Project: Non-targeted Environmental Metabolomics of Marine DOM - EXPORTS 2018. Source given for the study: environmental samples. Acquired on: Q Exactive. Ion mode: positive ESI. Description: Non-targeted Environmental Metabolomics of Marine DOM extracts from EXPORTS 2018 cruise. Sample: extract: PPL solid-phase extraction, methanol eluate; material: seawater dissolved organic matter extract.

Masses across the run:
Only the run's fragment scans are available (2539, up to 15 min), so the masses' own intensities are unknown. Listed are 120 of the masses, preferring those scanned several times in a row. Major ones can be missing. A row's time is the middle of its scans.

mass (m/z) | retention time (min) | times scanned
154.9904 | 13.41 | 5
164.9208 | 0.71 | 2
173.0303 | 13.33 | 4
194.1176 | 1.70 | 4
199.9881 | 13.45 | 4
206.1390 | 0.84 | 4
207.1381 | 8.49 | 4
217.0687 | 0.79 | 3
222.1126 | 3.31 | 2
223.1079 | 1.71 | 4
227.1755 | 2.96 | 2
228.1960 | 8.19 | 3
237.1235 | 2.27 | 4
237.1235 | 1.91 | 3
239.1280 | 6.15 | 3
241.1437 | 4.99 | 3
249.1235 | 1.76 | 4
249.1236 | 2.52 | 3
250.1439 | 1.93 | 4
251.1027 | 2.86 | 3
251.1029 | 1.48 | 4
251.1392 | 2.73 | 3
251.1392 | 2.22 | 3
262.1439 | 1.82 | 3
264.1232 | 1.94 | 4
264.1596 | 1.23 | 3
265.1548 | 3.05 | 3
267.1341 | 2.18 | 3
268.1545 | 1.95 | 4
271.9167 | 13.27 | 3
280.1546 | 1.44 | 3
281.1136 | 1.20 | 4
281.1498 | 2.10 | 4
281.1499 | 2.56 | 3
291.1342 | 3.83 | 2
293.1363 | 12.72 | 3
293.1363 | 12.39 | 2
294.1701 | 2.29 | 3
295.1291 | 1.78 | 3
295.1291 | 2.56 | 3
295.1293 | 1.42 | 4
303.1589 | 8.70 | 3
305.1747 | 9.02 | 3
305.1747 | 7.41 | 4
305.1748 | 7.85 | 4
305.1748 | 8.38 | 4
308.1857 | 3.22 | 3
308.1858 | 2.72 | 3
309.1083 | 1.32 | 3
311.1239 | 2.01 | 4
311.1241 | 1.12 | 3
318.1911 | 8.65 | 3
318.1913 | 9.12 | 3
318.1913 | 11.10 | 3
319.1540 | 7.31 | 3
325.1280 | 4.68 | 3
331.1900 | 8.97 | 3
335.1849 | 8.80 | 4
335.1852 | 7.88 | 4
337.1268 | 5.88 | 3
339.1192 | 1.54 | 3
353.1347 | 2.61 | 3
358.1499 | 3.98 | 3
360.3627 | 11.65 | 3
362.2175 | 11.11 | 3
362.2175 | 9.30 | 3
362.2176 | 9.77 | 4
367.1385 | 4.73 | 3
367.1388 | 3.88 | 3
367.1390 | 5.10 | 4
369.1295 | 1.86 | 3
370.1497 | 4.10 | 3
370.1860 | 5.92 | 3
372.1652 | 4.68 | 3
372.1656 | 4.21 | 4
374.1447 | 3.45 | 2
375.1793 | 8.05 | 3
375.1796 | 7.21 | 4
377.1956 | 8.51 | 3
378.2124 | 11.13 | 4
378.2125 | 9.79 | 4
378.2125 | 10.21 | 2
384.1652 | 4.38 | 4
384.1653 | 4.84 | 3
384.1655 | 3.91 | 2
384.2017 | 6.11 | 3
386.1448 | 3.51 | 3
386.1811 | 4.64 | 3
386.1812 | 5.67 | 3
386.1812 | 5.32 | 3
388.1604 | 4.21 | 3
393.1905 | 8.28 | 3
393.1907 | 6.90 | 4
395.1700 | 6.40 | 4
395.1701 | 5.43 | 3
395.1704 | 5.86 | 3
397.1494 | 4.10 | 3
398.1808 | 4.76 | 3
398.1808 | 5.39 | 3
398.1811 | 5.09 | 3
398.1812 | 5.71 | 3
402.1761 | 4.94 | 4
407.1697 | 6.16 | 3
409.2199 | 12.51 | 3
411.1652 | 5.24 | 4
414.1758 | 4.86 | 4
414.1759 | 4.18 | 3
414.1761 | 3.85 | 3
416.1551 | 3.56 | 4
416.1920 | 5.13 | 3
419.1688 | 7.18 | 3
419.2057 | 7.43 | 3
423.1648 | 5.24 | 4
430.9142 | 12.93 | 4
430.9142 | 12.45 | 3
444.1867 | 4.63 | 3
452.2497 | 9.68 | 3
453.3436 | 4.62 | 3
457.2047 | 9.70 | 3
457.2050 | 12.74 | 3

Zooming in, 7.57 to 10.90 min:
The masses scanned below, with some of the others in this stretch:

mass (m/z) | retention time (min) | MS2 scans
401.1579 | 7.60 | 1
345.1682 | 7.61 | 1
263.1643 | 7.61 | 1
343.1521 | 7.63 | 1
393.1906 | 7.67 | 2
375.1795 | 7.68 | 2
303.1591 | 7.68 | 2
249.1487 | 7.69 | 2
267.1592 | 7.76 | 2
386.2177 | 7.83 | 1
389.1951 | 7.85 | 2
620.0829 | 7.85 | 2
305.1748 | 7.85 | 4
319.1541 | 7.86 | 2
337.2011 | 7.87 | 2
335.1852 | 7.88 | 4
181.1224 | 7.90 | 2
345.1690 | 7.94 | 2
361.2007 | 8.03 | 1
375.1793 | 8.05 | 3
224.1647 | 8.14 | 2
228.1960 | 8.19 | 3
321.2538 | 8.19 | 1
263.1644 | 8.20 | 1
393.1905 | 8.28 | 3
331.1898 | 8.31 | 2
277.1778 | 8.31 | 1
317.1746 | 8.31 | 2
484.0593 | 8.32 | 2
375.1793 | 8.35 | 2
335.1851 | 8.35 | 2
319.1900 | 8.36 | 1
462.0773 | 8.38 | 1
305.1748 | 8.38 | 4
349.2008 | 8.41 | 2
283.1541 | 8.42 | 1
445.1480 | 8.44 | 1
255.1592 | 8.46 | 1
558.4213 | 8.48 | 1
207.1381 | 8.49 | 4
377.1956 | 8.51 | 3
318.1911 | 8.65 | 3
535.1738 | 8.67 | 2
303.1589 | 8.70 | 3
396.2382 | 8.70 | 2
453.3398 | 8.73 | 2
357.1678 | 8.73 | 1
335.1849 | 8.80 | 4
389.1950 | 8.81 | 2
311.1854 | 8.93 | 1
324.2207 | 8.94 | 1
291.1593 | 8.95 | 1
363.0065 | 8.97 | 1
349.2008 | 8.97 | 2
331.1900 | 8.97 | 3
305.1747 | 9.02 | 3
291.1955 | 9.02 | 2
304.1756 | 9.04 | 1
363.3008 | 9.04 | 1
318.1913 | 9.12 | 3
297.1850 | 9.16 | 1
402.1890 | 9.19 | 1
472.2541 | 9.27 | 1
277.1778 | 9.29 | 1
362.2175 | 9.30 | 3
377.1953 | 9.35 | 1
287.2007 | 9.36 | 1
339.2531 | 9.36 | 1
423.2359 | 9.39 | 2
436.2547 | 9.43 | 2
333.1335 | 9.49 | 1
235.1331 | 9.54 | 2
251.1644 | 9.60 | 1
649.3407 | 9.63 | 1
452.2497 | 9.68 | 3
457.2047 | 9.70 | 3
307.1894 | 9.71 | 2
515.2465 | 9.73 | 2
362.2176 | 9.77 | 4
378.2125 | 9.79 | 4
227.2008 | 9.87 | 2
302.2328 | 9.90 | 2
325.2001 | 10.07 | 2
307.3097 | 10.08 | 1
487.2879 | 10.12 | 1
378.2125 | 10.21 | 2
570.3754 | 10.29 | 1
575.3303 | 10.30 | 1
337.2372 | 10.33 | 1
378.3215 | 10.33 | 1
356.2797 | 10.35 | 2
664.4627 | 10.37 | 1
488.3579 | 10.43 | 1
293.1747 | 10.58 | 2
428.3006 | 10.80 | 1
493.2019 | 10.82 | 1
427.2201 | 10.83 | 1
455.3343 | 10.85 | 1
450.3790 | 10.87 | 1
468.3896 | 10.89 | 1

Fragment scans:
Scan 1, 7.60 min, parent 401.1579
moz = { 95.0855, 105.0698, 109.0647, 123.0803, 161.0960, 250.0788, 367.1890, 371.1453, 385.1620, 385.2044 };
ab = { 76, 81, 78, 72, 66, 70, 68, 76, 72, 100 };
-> Ion C20H26NaO7+, likely [M+Na]+ of C20H26O7; structure open. Another ion of the same compound would help confirm this.
Fragment ions: 95.0855: C7H11+; 105.0698: C8H9+; 109.0647: C7H9O+; 161.0960: C11H13O+

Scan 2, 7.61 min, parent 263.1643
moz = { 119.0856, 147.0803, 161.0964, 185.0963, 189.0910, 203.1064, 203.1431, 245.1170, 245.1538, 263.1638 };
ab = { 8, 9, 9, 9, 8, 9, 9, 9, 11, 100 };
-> The ion is C16H23O3+.
Fragment ions: 119.0856: C9H11+; 147.0803: C10H11O+; 161.0964: C11H13O+; 185.0963: C13H13O+; 189.0910: C12H13O2+; 203.1064: C13H15O2+; 203.1431: C14H19O+; 245.1538: C16H21O2+; 263.1638: precursor

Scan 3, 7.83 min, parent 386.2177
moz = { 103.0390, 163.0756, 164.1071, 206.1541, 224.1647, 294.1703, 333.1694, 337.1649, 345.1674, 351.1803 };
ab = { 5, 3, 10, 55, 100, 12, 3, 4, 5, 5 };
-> The ion is C19H32NO7+.
Fragment ions: 103.0390: C4H7O3+; 164.1071: C10H14NO+; 206.1541: C13H20NO+; 224.1647: C13H22NO2+; 294.1703: C16H24NO4+; 351.1803: C19H27O6+

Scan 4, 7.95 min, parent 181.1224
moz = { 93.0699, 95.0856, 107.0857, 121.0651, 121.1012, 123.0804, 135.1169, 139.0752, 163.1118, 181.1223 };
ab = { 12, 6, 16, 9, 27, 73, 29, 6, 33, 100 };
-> The ion is C11H17O2+.
Fragment ions: 93.0699: C7H9+; 95.0856: C7H11+; 107.0857: C8H11+; 121.0651: C8H9O+; 121.1012: C9H13+; 135.1169: C10H15+; 139.0752: C8H11O2+; 163.1118: C11H15O+; 181.1223: precursor

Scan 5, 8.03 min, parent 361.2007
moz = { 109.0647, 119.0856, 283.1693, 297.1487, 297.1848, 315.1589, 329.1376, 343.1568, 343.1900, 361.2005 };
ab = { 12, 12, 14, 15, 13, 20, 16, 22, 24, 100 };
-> The ion is C21H29O5+.
Fragment ions: 109.0647: C7H9O+; 119.0856: C9H11+; 283.1693: C19H23O2+; 297.1487: C19H21O3+; 297.1848: C20H25O2+; 315.1589: C19H23O4+; 343.1900: C21H27O4+; 361.2005: precursor
Ranked candidates for C21H28O5 [M+H]+: COC1=CC(C)C2CC3OC(=O)CC4C(C)=CC(O)C(C2(C)C1=O)C34C (in silico), p=0.06; Cortisone, CC12CCC(=O)C=C1CCC1C2C(=O)CC2(C)C1CCC2(O)C(=O)CO, p=0.04; something else, p=0.90

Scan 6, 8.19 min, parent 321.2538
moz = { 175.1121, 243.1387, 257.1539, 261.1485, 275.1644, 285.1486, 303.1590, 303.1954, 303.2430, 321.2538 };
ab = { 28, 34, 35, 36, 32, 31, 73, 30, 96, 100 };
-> The ion is C19H33N2O2+.
Fragment ions: 175.1121: C12H15O+; 303.2430: C19H31N2O+; 321.2538: precursor

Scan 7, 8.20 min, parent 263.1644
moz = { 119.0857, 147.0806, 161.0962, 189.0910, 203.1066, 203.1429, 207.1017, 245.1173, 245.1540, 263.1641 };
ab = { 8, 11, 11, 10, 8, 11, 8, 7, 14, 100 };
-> Level 3: related to the [M+H]+ ion of Damsin, C=C1C(=O)OC2C1CCC(C)C1CCC(=O)C12C, with +CH2 (+14.0157 Da). Ion C16H23O3+, neutral C16H22O3. The formula is firmer than the structure.
Fragment ions: 119.0857: C9H11+; 147.0806: C10H11O+; 161.0962: C11H13O+; 189.0910: C12H13O2+; 203.1066: C13H15O2+; 203.1429: C14H19O+; 245.1540: C16H21O2+; 263.1641: precursor

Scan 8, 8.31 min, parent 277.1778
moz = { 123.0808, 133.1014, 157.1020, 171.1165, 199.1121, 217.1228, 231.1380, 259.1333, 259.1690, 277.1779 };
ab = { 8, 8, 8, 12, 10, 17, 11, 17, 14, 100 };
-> Small ions: 171.1165 C13H15+.

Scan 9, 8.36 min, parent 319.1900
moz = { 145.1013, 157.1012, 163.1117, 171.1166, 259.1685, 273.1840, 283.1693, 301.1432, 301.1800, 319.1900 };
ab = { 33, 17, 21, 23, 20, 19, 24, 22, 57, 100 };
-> Level 3: related to the [M+H]+ ion of parthenolide, C=C1C(=O)OC2C1CCC(C)=CCCC1(C)OC21, with +C4H6O (+70.0419 Da). That gives C19H26O4 ([M+H]+). The scaffold is a hypothesis.
Fragment ions: 145.1013: C11H13+; 157.1012: C12H13+; 163.1117: C11H15O+; 171.1166: C13H15+; 259.1685: C17H23O2+; 283.1693: C19H23O2+; 301.1800: C19H25O3+; 319.1900: precursor

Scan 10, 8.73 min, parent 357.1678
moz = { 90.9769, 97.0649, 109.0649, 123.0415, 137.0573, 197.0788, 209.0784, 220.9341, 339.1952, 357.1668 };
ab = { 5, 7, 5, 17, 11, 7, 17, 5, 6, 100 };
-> The ion is C19H26NaO5+. Another ion of the same compound would help confirm this.
Fragment ions: 97.0649: C6H9O+; 109.0649: C7H9O+; 123.0415: C5H8NaO2+; 137.0573: C6H10NaO2+; 197.0788: C8H14NaO4+; 209.0784: C9H14NaO4+; 357.1668: precursor

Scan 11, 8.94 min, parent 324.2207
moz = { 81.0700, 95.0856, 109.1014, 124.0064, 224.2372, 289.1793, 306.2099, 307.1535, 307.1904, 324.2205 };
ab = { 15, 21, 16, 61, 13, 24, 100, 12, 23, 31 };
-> Ion C15H34NO4S+, likely [M+H]+ of C15H33NO4S; structure open.
Fragment ions: 81.0700: C6H9+; 95.0856: C7H11+; 109.1014: C8H13+; 124.0064: C2H6NO3S+; 224.2372: C15H30N+; 306.2099: C15H32NO3S+; 324.2205: precursor
Ranked candidates for C15H33NO4S [M+H]+: CCCCCCCCCCCCC(O)C(N)CS(=O)(=O)O (in silico), p=0.13; CC(C)CCCCCCCCCC(O)C(N)CS(=O)(=O)O (in silico), p=0.03; something else, p=0.84

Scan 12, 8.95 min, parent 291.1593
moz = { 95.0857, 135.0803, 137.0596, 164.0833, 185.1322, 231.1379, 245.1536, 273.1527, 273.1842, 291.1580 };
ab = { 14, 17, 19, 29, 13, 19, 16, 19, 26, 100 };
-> The ion is C17H23O4+.
Fragment ions: 95.0857: C7H11+; 135.0803: C9H11O+; 137.0596: C8H9O2+; 164.0833: C10H12O2+•; 185.1322: C14H17+; 231.1379: C15H19O2+; 245.1536: C16H21O2+; 291.1580: precursor

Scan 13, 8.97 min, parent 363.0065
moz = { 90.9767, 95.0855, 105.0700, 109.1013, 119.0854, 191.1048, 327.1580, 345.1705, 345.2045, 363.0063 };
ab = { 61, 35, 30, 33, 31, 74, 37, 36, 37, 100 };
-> Small ions: 119.0854 C9H11+, 109.1013 C8H13+, 105.0700 C8H9+, 95.0855 C7H11+.

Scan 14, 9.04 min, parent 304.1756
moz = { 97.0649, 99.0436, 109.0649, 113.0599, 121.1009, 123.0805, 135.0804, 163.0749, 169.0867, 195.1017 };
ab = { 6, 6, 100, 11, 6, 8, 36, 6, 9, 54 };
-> Ion C14H26NO6+, likely [M+NH4]+ of C14H22O6; structure open.
Fragment ions: 97.0649: C6H9O+; 99.0436: C5H7O2+; 109.0649: C7H9O+; 113.0599: C6H9O2+; 121.1009: C9H13+; 135.0804: C9H11O+; 163.0749: C10H11O2+; 169.0867: C9H13O3+; 195.1017: C11H15O3+

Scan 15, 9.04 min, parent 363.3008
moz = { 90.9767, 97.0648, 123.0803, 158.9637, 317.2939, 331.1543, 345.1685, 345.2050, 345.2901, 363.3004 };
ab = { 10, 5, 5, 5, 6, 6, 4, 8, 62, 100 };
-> Losses from the precursor: H2O to 345.2901. Ranked ion formulas (unconfirmed): C22H39N2O2+ 0.94. If right, neutral C22H38N2O2, [M+H]+. If C22H39N2O2+: fragment formulas: 345.2901 C22H37N2O+, 97.0648 C6H9O+.

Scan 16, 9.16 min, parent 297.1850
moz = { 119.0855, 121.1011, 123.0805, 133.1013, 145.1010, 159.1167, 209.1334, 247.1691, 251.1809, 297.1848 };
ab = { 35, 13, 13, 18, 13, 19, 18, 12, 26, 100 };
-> The ion is C20H25O2+.
Fragment ions: 119.0855: C9H11+; 121.1011: C9H13+; 133.1013: C10H13+; 145.1010: C11H13+; 159.1167: C12H15+; 209.1334: C16H17+; 247.1691: C16H23O2+; 297.1848: precursor

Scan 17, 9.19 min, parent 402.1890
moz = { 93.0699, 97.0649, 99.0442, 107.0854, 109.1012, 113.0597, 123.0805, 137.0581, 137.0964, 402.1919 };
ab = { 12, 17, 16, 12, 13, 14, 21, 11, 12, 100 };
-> Small ions: 137.0964 C9H13O+, 113.0597 C6H9O2+, 109.1012 C8H13+, 107.0854 C8H11+, 99.0442 C5H7O2+, 97.0649 C6H9O+, 93.0699 C7H9+.

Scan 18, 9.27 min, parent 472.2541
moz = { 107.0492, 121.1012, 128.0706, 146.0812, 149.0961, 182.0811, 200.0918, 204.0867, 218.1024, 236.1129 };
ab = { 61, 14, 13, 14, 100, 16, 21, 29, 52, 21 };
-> Ion formula probably C23H38NO9+.
Fragment ions: 107.0492: C7H7O+; 121.1012: C9H13+; 128.0706: C6H10NO2+; 146.0812: C6H12NO3+; 149.0961: C10H13O+; 182.0811: C9H12NO3+; 200.0918: C9H14NO4+; 204.0867: C8H14NO5+; 218.1024: C9H16NO5+; 236.1129: C9H18NO6+

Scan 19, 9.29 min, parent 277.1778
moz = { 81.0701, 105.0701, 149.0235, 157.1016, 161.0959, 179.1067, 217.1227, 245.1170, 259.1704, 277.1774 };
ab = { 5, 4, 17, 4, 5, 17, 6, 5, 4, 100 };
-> The ion is C15H26NaO3+. Another ion of the same compound would help confirm this.
Fragment ions: 81.0701: C6H9+; 105.0701: C8H9+; 157.1016: C12H13+; 179.1067: C11H15O2+; 277.1774: precursor

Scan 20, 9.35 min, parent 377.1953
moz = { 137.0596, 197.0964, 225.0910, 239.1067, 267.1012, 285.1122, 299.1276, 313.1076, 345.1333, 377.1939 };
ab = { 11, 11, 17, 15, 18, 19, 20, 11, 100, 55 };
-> Ion C21H29O6+, likely [M+H]+ of C21H28O6; structure open. Much of the strong signal is not assigned to this ion.

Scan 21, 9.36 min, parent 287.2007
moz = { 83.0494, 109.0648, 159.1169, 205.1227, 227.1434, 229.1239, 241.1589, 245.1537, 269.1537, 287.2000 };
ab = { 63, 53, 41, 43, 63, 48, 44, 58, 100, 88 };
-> Ion formula probably C19H27O2+.
Fragment ions: 83.0494: C5H7O+; 109.0648: C7H9O+; 159.1169: C12H15+; 205.1227: C13H17O2+; 227.1434: C16H19O+; 241.1589: C17H21O+; 245.1537: C16H21O2+; 287.2000: precursor

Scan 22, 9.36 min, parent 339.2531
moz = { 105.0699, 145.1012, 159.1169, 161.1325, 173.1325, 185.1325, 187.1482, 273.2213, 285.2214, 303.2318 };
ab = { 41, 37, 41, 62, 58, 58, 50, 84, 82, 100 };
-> The ion is C20H35O4+.
Fragment ions: 105.0699: C8H9+; 145.1012: C11H13+; 159.1169: C12H15+; 161.1325: C12H17+; 173.1325: C13H17+; 185.1325: C14H17+; 273.2213: C19H29O+; 285.2214: C20H29O+; 303.2318: C20H31O2+

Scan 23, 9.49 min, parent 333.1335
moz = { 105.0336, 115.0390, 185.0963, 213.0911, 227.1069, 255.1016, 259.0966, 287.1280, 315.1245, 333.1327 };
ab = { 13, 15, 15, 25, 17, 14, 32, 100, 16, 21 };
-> Ion C18H21O6+, likely [M+H]+ of C18H20O6; structure open.
Fragment ions: 105.0336: C7H5O+; 115.0390: C5H7O3+; 185.0963: C13H13O+; 213.0911: C14H13O2+; 227.1069: C15H15O2+; 255.1016: C16H15O3+; 259.0966: C15H15O4+; 287.1280: C17H19O4+; 333.1327: precursor

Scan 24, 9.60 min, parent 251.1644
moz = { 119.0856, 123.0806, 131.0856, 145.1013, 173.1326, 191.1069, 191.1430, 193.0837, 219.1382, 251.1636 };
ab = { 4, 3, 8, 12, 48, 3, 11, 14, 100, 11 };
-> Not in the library, but it fragments like Methyl jasmonate (CCC=CCC1C(=O)CCC1CC(=O)OC) offset by +26.0157 = +C2H2. Formula C15H22O3, [M+H]+. The link is tentative.
Fragment ions: 119.0856: C9H11+; 131.0856: C10H11+; 145.1013: C11H13+; 173.1326: C13H17+; 191.1069: C12H15O2+; 191.1430: C13H19O+; 219.1382: C14H19O2+; 251.1636: precursor

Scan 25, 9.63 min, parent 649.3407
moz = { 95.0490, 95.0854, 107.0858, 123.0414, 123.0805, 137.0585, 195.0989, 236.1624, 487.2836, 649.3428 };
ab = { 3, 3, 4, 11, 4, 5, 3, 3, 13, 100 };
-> The ion is C29H54NaO14+. Class: Glycerolipids. Another ion of the same compound would help confirm this.
Fragment ions: 95.0490: C6H7O+; 95.0854: C7H11+; 107.0858: C8H11+; 123.0414: C5H8NaO2+; 195.0989: C9H16NaO3+; 649.3428: precursor

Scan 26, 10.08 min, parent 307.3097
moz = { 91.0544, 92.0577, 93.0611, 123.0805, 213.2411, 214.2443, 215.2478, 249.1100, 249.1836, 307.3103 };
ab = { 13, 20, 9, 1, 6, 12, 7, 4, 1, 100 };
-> Small ions: 91.0544 C7H7+.

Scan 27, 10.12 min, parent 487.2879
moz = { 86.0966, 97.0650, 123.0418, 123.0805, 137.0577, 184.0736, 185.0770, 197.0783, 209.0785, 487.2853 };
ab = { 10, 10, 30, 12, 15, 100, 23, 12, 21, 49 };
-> Small ions: 97.0650 C6H9O+, 86.0966 C5H12N+.

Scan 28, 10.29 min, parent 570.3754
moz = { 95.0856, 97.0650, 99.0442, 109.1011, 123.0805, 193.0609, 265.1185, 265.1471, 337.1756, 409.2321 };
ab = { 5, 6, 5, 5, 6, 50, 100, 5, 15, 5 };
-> Small ions: 109.1011 C8H13+, 99.0442 C5H7O2+, 97.0650 C6H9O+, 95.0856 C7H11+.

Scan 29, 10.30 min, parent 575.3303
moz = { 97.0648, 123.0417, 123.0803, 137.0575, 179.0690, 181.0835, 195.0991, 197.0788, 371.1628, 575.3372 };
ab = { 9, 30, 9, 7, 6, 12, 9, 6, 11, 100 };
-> Small ions: 97.0648 C6H9O+.

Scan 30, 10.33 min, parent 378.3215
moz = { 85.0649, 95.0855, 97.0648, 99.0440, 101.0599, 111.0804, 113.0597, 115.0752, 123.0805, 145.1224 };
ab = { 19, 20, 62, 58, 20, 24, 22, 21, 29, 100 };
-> Ion formula probably C20H44NO5+.
Fragment ions: 85.0649: C5H9O+; 95.0855: C7H11+; 97.0648: C6H9O+; 99.0440: C5H7O2+; 101.0599: C5H9O2+; 111.0804: C7H11O+; 113.0597: C6H9O2+; 115.0752: C6H11O2+; 145.1224: C8H17O2+

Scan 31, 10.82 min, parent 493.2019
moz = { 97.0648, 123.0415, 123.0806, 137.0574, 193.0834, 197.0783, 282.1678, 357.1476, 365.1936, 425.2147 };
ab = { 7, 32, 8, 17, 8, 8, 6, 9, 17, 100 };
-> Small ions: 97.0648 C6H9O+.

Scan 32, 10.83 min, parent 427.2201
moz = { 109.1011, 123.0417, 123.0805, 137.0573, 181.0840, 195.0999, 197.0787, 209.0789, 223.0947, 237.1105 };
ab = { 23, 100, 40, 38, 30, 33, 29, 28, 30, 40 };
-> Small ions: 109.1011 C8H13+.

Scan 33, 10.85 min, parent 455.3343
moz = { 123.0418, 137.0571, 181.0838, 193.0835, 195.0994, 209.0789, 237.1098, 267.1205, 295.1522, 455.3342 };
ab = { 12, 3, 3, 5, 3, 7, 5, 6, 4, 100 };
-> Ion C24H48NaO6+, likely [M+Na]+ of C24H48O6; structure open.
Fragment ions: 123.0418: C5H8NaO2+; 137.0571: C6H10NaO2+; 181.0838: C8H14NaO3+; 195.0994: C9H16NaO3+; 455.3342: precursor

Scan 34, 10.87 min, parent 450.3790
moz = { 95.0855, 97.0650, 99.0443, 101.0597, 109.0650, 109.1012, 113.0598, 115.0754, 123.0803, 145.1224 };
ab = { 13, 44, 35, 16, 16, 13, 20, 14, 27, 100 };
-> Elutes with scan 33, and together they fit one molecule, C24H48O6, as [M+Na]+ there and [M+NH4]+ here. That would make the ion C24H52NO6+.
Fragment ions: 95.0855: C7H11+; 97.0650: C6H9O+; 99.0443: C5H7O2+; 101.0597: C5H9O2+; 109.0650: C7H9O+; 109.1012: C8H13+; 113.0598: C6H9O2+; 115.0754: C6H11O2+; 145.1224: C8H17O2+

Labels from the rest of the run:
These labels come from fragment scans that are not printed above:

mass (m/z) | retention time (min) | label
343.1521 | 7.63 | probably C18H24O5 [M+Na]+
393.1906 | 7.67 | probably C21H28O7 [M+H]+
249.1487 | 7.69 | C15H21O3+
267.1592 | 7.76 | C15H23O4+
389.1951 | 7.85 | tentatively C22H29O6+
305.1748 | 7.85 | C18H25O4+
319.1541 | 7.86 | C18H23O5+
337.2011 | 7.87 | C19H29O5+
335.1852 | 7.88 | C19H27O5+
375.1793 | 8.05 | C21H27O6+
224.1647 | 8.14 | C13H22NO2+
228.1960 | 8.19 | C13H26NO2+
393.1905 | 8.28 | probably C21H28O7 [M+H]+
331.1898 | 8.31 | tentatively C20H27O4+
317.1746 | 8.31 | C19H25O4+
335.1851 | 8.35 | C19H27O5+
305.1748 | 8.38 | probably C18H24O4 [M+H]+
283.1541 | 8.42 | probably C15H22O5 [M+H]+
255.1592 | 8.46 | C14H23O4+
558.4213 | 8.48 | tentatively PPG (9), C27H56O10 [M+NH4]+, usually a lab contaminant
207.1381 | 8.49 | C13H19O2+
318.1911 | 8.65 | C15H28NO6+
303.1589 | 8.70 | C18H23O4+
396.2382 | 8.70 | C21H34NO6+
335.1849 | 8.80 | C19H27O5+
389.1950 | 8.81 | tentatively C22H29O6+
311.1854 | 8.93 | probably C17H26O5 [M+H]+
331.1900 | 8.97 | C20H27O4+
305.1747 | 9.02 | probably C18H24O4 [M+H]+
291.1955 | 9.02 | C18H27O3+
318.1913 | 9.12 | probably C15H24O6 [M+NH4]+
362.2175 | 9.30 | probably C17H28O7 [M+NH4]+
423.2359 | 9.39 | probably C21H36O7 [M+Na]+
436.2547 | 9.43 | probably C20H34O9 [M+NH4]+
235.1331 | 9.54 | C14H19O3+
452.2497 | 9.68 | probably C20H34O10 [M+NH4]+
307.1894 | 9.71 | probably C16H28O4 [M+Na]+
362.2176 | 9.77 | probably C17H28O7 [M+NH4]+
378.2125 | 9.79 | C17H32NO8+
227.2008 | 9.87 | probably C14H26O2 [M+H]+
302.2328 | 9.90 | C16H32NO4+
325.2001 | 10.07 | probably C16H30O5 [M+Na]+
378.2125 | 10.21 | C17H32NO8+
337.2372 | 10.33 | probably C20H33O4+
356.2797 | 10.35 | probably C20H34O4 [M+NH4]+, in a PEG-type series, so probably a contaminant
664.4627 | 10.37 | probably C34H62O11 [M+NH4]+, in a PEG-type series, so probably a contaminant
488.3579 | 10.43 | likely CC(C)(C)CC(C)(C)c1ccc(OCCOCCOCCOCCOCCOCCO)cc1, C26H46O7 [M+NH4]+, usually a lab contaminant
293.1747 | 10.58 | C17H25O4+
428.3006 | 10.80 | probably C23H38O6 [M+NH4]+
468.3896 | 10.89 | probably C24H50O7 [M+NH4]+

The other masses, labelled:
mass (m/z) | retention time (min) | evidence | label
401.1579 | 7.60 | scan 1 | probably C20H26O7 [M+Na]+
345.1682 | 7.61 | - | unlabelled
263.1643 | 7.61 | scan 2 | C16H23O3+
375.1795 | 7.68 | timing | probably [M+H-H2O]+ of the molecule that gives 393.1906 (C21H28O7)
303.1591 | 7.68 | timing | probably [M+H-H2O]+ of the molecule that gives 343.1521 (C18H24O5)
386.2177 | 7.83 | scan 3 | C19H32NO7+
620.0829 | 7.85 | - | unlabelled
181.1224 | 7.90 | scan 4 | C11H17O2+
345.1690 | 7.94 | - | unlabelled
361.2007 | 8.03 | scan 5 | C21H29O5+
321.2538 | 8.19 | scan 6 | C19H33N2O2+
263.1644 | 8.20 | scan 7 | probably C16H22O3 [M+H]+
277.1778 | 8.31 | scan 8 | unlabelled
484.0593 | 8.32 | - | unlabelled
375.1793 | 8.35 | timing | probably [M+H-H2O]+ of the molecule that gives 393.1905 (C21H28O7)
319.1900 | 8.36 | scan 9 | probably C19H26O4 [M+H]+
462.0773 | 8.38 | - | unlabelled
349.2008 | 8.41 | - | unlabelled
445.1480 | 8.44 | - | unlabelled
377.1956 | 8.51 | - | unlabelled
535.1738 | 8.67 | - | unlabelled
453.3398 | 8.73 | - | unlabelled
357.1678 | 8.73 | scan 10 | probably C19H26NaO5+
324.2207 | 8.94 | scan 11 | probably C15H33NO4S [M+H]+
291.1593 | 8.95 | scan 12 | C17H23O4+
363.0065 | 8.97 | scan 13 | unlabelled
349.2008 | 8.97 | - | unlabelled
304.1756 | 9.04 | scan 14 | probably C14H22O6 [M+NH4]+
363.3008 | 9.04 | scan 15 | unlabelled
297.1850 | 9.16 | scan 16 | C20H25O2+
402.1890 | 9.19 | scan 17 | unlabelled
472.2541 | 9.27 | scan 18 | tentatively C23H38NO9+
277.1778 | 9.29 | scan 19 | probably C15H26NaO3+
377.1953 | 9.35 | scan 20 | probably C21H28O6 [M+H]+ (the spectrum may be mixed)
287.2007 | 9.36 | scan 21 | tentatively C19H27O2+
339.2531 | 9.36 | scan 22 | C20H35O4+
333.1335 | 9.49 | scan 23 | probably C18H20O6 [M+H]+
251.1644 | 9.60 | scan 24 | probably C15H22O3 [M+H]+
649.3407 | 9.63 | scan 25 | probably C29H54NaO14+
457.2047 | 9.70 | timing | probably [M+Na]+ of the molecule that gives 452.2497 (C20H34O10)
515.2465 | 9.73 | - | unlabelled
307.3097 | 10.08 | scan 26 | unlabelled
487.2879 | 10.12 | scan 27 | unlabelled
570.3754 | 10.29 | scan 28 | unlabelled
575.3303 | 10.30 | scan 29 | unlabelled
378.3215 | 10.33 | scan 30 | tentatively C20H44NO5+
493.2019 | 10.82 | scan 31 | unlabelled
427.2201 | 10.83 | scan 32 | unlabelled
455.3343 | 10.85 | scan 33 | probably C24H48O6 [M+Na]+
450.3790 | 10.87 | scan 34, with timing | probably [M+NH4]+ of the molecule that gives 455.3343 (C24H48O6)

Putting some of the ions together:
- At 7.63 min, 2 masses probably come from one molecule, C18H24O5: 343.1521 [M+Na]+ and 303.1591 [M+H-H2O]+.
- At 7.67 min, 2 masses probably come from one molecule, C21H28O7: 393.1906 [M+H]+ and 375.1795 [M+H-H2O]+.
- At 8.28 min, 2 masses probably come from one molecule, C21H28O7: 393.1905 [M+H]+ and 375.1793 [M+H-H2O]+.
- At 9.68 min, 2 masses probably come from one molecule, C20H34O10: 452.2497 [M+NH4]+ and 457.2047 [M+Na]+.
- At 10.85 min, 2 masses probably come from one molecule, C24H48O6: 455.3343 [M+Na]+ and 450.3790 [M+NH4]+.